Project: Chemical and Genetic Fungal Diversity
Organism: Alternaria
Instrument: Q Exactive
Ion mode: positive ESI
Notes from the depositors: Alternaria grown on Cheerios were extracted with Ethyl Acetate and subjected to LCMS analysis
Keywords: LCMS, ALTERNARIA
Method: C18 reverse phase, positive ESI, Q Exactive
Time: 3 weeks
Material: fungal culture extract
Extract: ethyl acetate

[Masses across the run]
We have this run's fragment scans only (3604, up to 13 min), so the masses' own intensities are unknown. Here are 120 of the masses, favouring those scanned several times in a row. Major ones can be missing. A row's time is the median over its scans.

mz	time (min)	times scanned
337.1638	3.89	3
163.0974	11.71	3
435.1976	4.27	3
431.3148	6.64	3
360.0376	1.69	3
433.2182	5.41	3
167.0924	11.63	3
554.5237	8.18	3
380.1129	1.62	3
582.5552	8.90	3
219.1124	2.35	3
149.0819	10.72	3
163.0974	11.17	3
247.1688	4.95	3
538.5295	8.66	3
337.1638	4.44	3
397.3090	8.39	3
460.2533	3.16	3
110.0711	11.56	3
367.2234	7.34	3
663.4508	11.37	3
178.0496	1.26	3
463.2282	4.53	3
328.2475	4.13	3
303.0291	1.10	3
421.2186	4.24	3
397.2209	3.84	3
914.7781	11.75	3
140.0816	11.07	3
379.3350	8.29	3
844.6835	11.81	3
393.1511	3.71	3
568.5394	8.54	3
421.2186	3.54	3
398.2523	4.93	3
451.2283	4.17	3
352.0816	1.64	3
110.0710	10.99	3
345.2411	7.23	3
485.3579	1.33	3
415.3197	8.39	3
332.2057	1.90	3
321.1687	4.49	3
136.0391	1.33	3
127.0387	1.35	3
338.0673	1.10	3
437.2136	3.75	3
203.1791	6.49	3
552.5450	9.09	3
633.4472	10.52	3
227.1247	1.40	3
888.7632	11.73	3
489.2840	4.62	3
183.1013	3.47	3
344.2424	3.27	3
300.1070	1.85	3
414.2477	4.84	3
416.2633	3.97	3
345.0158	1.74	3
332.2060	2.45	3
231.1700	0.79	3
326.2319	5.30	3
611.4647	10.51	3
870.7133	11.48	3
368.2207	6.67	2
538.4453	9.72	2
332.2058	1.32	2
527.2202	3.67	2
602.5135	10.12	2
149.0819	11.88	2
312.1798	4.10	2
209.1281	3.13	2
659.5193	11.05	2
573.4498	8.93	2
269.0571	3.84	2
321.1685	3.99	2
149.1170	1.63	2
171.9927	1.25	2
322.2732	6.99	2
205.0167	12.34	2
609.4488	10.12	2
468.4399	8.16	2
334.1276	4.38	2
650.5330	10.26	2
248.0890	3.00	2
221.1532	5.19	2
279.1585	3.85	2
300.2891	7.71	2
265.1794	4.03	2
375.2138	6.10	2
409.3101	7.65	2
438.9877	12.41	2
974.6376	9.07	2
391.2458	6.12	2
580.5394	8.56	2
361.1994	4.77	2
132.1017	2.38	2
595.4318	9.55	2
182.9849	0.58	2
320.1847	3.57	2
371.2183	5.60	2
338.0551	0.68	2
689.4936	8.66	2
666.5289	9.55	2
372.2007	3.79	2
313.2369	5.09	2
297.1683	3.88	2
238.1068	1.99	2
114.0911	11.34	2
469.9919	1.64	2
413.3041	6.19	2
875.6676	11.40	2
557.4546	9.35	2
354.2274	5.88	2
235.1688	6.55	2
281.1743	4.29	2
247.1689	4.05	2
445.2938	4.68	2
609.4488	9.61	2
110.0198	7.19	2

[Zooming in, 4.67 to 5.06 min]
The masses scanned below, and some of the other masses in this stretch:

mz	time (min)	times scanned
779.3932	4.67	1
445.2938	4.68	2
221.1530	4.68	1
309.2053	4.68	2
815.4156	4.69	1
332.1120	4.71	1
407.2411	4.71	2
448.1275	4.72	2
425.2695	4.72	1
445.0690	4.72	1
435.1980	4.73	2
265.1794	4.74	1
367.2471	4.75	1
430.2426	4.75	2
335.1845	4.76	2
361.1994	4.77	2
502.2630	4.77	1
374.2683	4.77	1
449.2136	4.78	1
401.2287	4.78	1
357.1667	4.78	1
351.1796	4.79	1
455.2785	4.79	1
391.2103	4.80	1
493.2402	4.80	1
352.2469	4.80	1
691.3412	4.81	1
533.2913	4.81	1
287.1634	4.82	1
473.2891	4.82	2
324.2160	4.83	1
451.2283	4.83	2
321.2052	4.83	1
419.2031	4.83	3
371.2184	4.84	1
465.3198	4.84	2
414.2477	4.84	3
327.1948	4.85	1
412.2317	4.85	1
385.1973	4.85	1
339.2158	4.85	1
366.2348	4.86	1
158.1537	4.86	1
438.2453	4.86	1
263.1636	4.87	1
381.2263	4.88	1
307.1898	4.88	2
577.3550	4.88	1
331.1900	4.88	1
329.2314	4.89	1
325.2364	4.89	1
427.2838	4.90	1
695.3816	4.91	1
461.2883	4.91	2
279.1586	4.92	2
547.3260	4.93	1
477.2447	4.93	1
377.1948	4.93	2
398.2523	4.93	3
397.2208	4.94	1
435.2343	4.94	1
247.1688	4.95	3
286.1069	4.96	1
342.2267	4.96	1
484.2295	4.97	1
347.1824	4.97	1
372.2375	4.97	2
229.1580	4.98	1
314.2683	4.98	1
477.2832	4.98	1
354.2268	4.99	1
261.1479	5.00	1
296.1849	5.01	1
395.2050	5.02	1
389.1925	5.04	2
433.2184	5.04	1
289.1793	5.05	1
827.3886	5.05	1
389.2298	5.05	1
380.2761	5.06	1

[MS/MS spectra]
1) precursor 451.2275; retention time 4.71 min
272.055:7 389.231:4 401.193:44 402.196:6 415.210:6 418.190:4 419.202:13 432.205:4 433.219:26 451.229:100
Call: Best ion formula, uncertain: C22H36NaO8+.
Annotated peaks: 451.229: precursor | 433.219: C22H34NaO7+ | 419.202: C21H32NaO7+

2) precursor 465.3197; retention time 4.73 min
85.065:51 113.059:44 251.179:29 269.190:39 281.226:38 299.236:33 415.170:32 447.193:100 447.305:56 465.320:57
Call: The ion is C27H45O6+. A better scan would help confirm this.

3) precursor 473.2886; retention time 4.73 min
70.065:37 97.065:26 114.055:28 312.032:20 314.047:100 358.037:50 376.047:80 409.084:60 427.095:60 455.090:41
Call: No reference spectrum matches. No confident formula. Fragments with one fitting formula: 114.055 C5H8NO2+, 97.065 C6H9O+, 70.065 C4H8N+.

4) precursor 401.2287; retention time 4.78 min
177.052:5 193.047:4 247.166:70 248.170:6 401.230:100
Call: Likely formula C22H34O5 ([M+Na]+, ion C22H34NaO5+). Class: Prenol lipids.
Annotated peaks: 401.230: precursor | 247.166: C14H24NaO2+ | 193.047: C8H10NaO4+ | 177.052: C8H10NaO3+
Possible structures for C22H34O5 [M+Na]+ (probability): Tricycloalternarene 7b, COC1CCC2=C(CC3C(C(C)CCC(O)C(C)(C)O)=CCC3(C)O2)C1=O (0.09) | Tricycloalternarene 7a, COC1CCC(=O)C2=C1OC1(C)CC=C(C(C)CCC(O)C(C)(C)O)C1C2 (0.07) | not listed (0.84)

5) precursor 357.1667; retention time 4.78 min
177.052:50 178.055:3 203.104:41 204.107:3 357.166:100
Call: Likely formula C19H26O5 ([M+Na]+, ion C19H26NaO5+).
Annotated peaks: 357.166: precursor | 203.104: C11H16NaO2+ | 177.052: C8H10NaO3+

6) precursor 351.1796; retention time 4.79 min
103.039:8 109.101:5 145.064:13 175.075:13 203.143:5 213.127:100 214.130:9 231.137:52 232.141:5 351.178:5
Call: Likely formula C19H26O6 ([M+H]+, ion C19H27O6+).
Annotated peaks: 351.178: precursor | 231.137: C15H19O2+ | 213.127: C15H17O+ | 203.143: C14H19O+ | 175.075: C11H11O2+ | 145.064: C10H9O+ | 109.101: C8H13+ | 103.039: C4H7O3+

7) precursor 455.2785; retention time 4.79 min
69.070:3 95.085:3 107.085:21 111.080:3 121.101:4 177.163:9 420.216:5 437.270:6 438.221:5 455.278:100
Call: The ion is C28H39O5+.
Annotated peaks: 455.278: precursor | 177.163: C13H21+ | 111.080: C7H11O+ | 107.085: C8H11+ | 95.085: C7H11+ | 69.070: C5H9+

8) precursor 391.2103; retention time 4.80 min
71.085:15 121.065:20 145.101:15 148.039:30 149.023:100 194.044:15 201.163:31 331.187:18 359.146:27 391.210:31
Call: The ion is C22H31O6+.
Annotated peaks: 391.210: precursor | 201.163: C15H21+ | 149.023: C8H5O3+ | 145.101: C11H13+ | 121.065: C8H9O+ | 71.085: C5H11+

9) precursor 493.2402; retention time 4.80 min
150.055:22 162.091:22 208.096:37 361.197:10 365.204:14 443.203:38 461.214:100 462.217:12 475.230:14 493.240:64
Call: Likely formula C24H38O9 ([M+Na]+, ion C24H38NaO9+). A better scan would help confirm this.
Annotated peaks: 493.240: precursor | 475.230: C24H36NaO8+ | 461.214: C23H34NaO8+ | 361.197: C19H30NaO5+

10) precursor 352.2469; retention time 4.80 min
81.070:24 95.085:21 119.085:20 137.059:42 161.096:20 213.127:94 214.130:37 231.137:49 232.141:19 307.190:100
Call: Likely formula C20H30O4 ([M+NH4]+, ion C20H34NO4+).
Annotated peaks: 307.190: C18H27O4+ | 161.096: C11H13O+ | 137.059: C8H9O2+ | 119.085: C9H11+ | 95.085: C7H11+ | 81.070: C6H9+

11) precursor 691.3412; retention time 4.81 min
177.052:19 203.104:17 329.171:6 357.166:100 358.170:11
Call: Best ion formula, uncertain: C38H52NaO10+. This ion alone may not settle the call.
Annotated peaks: 357.166: C19H26NaO5+ | 329.171: C18H26NaO4+ | 203.104: C11H16NaO2+ | 177.052: C8H10NaO3+

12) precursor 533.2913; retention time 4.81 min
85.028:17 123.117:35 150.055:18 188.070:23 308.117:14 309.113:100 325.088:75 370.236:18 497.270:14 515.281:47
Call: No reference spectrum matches. No confident formula. Mass differences fit H2O to 515.281, 2 H2O to 497.270. Fragments with one fitting formula: 123.117 C9H15+, 85.028 C4H5O2+.

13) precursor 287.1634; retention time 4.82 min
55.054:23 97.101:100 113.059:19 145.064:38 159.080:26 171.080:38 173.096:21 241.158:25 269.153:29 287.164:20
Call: The ion is C18H23O3+.
Annotated peaks: 287.164: precursor | 269.153: C18H21O2+ | 241.158: C17H21O+ | 173.096: C12H13O+ | 171.080: C12H11O+ | 159.080: C11H11O+ | 145.064: C10H9O+ | 113.059: C6H9O2+ | 97.101: C7H13+ | 55.054: C4H7+

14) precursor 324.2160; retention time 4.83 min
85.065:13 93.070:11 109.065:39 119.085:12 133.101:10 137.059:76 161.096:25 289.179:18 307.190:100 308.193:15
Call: Likely formula C18H26O4 ([M+NH4]+, ion C18H30NO4+).
Annotated peaks: 307.190: C18H27O4+ | 289.179: C18H25O3+ | 161.096: C11H13O+ | 137.059: C8H9O2+ | 119.085: C9H11+ | 109.065: C7H9O+ | 93.070: C7H9+ | 85.065: C5H9O+

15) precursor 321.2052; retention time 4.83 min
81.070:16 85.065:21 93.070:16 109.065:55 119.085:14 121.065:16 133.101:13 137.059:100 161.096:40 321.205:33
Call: The ion is C19H29O4+.
Annotated peaks: 321.205: precursor | 161.096: C11H13O+ | 137.059: C8H9O2+ | 121.065: C8H9O+ | 119.085: C9H11+ | 109.065: C7H9O+ | 93.070: C7H9+ | 85.065: C5H9O+ | 81.070: C6H9+

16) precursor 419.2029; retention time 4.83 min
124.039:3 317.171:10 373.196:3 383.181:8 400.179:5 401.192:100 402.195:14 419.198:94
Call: Likely formula C21H32O7 ([M+Na]+, ion C21H32NaO7+).
Annotated peaks: 401.192: C21H30NaO6+ | 317.171: C17H26NaO4+

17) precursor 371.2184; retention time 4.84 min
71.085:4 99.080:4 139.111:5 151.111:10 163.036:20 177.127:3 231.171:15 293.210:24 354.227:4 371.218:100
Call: Likely formula C21H32O4 ([M+Na]+, ion C21H32NaO4+).
Annotated peaks: 371.218: precursor | 293.210: C18H29O3+ | 231.171: C14H24NaO+ | 177.127: C12H17O+ | 163.036: C7H8NaO3+ | 151.111: C10H15O+ | 139.111: C9H15O+ | 99.080: C6H11O+ | 71.085: C5H11+

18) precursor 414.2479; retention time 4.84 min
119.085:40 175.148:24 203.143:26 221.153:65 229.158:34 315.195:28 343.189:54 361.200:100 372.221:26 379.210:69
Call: The ion is C21H36NO7+.
Annotated peaks: 379.210: C21H31O6+ | 361.200: C21H29O5+ | 343.189: C21H27O4+ | 315.195: C20H27O3+ | 221.153: C14H21O2+ | 203.143: C14H19O+ | 175.148: C13H19+ | 119.085: C9H11+

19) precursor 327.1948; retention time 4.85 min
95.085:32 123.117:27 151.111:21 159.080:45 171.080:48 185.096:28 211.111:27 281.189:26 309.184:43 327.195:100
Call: The ion is C21H27O3+.
Annotated peaks: 327.195: precursor | 309.184: C21H25O2+ | 281.189: C20H25O+ | 211.111: C15H15O+ | 185.096: C13H13O+ | 171.080: C12H11O+ | 159.080: C11H11O+ | 151.111: C10H15O+ | 123.117: C9H15+ | 95.085: C7H11+

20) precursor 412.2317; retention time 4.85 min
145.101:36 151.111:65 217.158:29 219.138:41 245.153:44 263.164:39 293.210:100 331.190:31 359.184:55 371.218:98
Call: The ion is C21H34NO7+.
Annotated peaks: 359.184: C21H27O5+ | 331.190: C20H27O4+ | 293.210: C18H29O3+ | 263.164: C16H23O3+ | 245.153: C16H21O2+ | 219.138: C14H19O2+ | 217.158: C15H21O+ | 151.111: C10H15O+ | 145.101: C11H13+

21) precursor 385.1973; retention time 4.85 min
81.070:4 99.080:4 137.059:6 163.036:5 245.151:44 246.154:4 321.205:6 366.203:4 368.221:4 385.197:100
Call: Likely formula C21H30O5 ([M+Na]+, ion C21H30NaO5+).
Annotated peaks: 385.197: precursor | 321.205: C19H29O4+ | 245.151: C14H22NaO2+ | 163.036: C7H8NaO3+ | 137.059: C8H9O2+ | 99.080: C6H11O+ | 81.070: C6H9+

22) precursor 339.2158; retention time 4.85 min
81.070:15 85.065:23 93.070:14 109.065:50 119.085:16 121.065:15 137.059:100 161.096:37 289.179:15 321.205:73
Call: The ion is C19H31O5+.
Annotated peaks: 321.205: C19H29O4+ | 289.179: C18H25O3+ | 161.096: C11H13O+ | 137.059: C8H9O2+ | 121.065: C8H9O+ | 119.085: C9H11+ | 109.065: C7H9O+ | 93.070: C7H9+ | 85.065: C5H9O+ | 81.070: C6H9+

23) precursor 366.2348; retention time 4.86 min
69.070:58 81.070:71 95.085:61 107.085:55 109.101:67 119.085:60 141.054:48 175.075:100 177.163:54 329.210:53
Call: Likely formula C21H32O5 ([M+H]+, ion C21H33O5+). The selected precursor is its M+1 isotope peak.

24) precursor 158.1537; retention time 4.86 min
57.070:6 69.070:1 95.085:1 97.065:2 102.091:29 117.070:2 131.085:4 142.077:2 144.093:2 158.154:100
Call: Likely formula C9H19NO ([M+H]+, ion C9H20NO+). A better scan would help confirm this.
Annotated peaks: 158.154: precursor | 102.091: C5H12NO+ | 95.085: C7H11+ | 69.070: C5H9+ | 57.070: C4H9+

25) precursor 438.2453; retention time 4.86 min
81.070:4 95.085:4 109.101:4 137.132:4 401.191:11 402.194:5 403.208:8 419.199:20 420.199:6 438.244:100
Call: Best ion formula, uncertain: C21H37NNaO7+. A better scan would help confirm this.
Annotated peaks: 438.244: precursor | 137.132: C10H17+ | 109.101: C8H13+ | 95.085: C7H11+ | 81.070: C6H9+

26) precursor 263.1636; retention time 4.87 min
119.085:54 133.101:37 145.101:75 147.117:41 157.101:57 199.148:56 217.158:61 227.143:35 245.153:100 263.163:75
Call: The ion is C16H23O3+.
Annotated peaks: 263.163: precursor | 245.153: C16H21O2+ | 227.143: C16H19O+ | 217.158: C15H21O+ | 199.148: C15H19+ | 157.101: C12H13+ | 145.101: C11H13+ | 119.085: C9H11+

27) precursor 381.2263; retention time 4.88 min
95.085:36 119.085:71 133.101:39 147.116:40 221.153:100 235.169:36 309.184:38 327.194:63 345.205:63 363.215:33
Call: The ion is C21H33O6+.
Annotated peaks: 363.215: C21H31O5+ | 345.205: C21H29O4+ | 327.194: C21H27O3+ | 309.184: C21H25O2+ | 235.169: C15H23O2+ | 221.153: C14H21O2+ | 119.085: C9H11+ | 95.085: C7H11+

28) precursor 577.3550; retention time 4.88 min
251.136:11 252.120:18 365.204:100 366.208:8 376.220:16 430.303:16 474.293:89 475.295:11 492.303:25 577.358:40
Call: Likely formula C28H50N4O7 ([M+Na]+, ion C28H50N4NaO7+).
Annotated peaks: 577.358: precursor | 492.303: C24H43N3NaO6+ | 474.293: C24H41N3NaO5+ | 430.303: C23H41N3NaO3+ | 376.220: C18H31N3NaO4+ | 365.204: C17H30N2NaO5+ | 252.120: C11H19NNaO4+ | 251.136: C11H20N2NaO3+

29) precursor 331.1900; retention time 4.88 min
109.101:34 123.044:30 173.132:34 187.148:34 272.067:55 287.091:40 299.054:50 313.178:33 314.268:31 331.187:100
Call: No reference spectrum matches. No confident formula. Mass differences fit H2O to 313.178. Fragments with one fitting formula: 173.132 C13H17+, 123.044 C7H7O2+, 109.101 C8H13+.

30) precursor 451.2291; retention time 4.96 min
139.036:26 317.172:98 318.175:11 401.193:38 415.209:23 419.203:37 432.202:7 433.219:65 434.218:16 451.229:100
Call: Likely formula C22H36O8 ([M+Na]+, ion C22H36NaO8+).
Annotated peaks: 451.229: precursor | 433.219: C22H34NaO7+ | 419.203: C21H32NaO7+ | 317.172: C17H26NaO4+ | 139.036: C5H8NaO3+

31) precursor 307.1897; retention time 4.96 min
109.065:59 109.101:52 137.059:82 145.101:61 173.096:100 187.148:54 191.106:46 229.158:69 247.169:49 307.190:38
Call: Elutes with scan 14, and together they fit one molecule, C18H26O4, as [M+NH4]+ there and [M+H]+ here. That would make the ion C18H27O4+.
Annotated peaks: 307.190: precursor | 247.169: C16H23O2+ | 229.158: C16H21O+ | 191.106: C12H15O2+ | 187.148: C14H19+ | 173.096: C12H13O+ | 145.101: C11H13+ | 137.059: C8H9O2+ | 109.101: C8H13+ | 109.065: C7H9O+

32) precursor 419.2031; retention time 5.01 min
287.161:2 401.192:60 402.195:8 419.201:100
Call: Likely formula C21H32O7 ([M+Na]+, ion C21H32NaO7+).
Annotated peaks: 419.201: precursor | 401.192: C21H30NaO6+ | 287.161: C16H24NaO3+

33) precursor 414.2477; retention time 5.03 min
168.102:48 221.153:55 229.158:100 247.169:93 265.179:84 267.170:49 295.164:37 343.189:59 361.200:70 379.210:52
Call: The ion is C21H36NO7+.
Annotated peaks: 379.210: C21H31O6+ | 361.200: C21H29O5+ | 343.189: C21H27O4+ | 265.179: C16H25O3+ | 247.169: C16H23O2+ | 221.153: C14H21O2+ | 168.102: C9H14NO2+

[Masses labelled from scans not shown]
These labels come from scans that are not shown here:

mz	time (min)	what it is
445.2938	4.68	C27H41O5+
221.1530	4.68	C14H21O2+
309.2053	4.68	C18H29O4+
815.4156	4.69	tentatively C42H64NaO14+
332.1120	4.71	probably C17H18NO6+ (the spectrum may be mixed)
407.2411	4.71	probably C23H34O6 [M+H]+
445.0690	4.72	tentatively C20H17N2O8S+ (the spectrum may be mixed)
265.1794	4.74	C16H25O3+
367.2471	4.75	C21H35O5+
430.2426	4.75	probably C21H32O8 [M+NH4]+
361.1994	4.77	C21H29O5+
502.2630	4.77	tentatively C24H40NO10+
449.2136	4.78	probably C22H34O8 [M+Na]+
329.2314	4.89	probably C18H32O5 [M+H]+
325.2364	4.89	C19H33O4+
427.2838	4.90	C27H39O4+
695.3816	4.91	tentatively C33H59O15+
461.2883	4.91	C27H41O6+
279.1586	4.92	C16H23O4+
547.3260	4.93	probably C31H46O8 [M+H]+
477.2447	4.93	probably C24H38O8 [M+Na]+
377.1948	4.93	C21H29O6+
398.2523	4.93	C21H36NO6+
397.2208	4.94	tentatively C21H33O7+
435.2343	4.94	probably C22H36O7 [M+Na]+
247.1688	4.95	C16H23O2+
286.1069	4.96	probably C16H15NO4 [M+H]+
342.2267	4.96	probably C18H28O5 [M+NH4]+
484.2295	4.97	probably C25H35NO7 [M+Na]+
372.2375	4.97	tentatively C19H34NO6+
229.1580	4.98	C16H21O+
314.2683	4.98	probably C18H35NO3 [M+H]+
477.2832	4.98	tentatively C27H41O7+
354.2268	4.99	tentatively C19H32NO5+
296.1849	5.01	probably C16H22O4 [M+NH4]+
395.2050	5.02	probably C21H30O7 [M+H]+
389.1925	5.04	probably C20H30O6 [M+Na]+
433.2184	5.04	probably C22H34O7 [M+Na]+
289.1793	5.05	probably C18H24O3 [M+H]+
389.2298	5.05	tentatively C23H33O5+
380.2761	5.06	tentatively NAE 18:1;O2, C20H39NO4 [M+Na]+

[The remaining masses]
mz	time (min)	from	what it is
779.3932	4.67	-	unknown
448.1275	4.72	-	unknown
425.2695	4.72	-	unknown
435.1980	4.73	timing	probably [M+Na]+ of the molecule that gives 430.2426 (C21H32O8)
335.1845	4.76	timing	probably [M+H]+ of the molecule that gives 357.1667 (C19H26O5)
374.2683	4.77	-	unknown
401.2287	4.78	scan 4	probably C22H34O5 [M+Na]+
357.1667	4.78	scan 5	probably C19H26O5 [M+Na]+
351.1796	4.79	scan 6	probably C19H26O6 [M+H]+
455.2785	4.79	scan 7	C28H39O5+
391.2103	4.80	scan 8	C22H31O6+
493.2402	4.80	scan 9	probably C24H38O9 [M+Na]+
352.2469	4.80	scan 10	probably C20H30O4 [M+NH4]+
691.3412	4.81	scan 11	tentatively C38H52NaO10+
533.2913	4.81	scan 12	unknown
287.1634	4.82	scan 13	C18H23O3+
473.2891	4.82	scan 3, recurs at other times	unknown (perhaps background, or a peak's tail)
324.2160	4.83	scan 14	probably C18H26O4 [M+NH4]+
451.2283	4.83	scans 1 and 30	probably C22H36O8 [M+Na]+
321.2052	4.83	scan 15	C19H29O4+
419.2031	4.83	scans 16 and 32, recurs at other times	probably C21H32O7 [M+Na]+ (perhaps background, or a peak's tail)
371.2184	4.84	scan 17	probably C21H32O4 [M+Na]+
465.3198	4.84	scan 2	probably C27H45O6+
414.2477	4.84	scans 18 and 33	C21H36NO7+
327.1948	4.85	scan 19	C21H27O3+
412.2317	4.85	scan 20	C21H34NO7+
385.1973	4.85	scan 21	probably C21H30O5 [M+Na]+
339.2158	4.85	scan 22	C19H31O5+
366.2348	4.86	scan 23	perhaps an isotope peak of C21H33O5+
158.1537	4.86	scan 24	probably C9H19NO [M+H]+
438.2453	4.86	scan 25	tentatively C21H37NNaO7+
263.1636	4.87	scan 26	C16H23O3+
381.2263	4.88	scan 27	C21H33O6+
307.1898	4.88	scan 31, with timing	probably [M+H]+ of the molecule that gives 324.2160 (C18H26O4)
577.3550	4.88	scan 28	probably C28H50N4O7 [M+Na]+
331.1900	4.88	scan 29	unknown
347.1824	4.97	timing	probably [M+Na]+ of the molecule that gives 342.2267 (C18H28O5)
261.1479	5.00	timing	probably [M+H-H2O]+ of the molecule that gives 296.1849 (C16H22O4)
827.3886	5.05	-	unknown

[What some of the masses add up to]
- At 4.75 min, 2 masses probably come from one molecule, C21H32O8: 430.2426 [M+NH4]+ and 435.1980 [M+Na]+.
- At 4.78 min, 2 masses probably come from one molecule, C19H26O5: 357.1667 [M+Na]+ and 335.1845 [M+H]+.
- At 4.83 min, 2 masses probably come from one molecule, C18H26O4: 324.2160 [M+NH4]+ and 307.1898 [M+H]+.
- At 4.96 min, 2 masses probably come from one molecule, C18H28O5: 342.2267 [M+NH4]+ and 347.1824 [M+Na]+.
- At 5.01 min, 2 masses probably come from one molecule, C16H22O4: 296.1849 [M+NH4]+ and 261.1479 [M+H-H2O]+.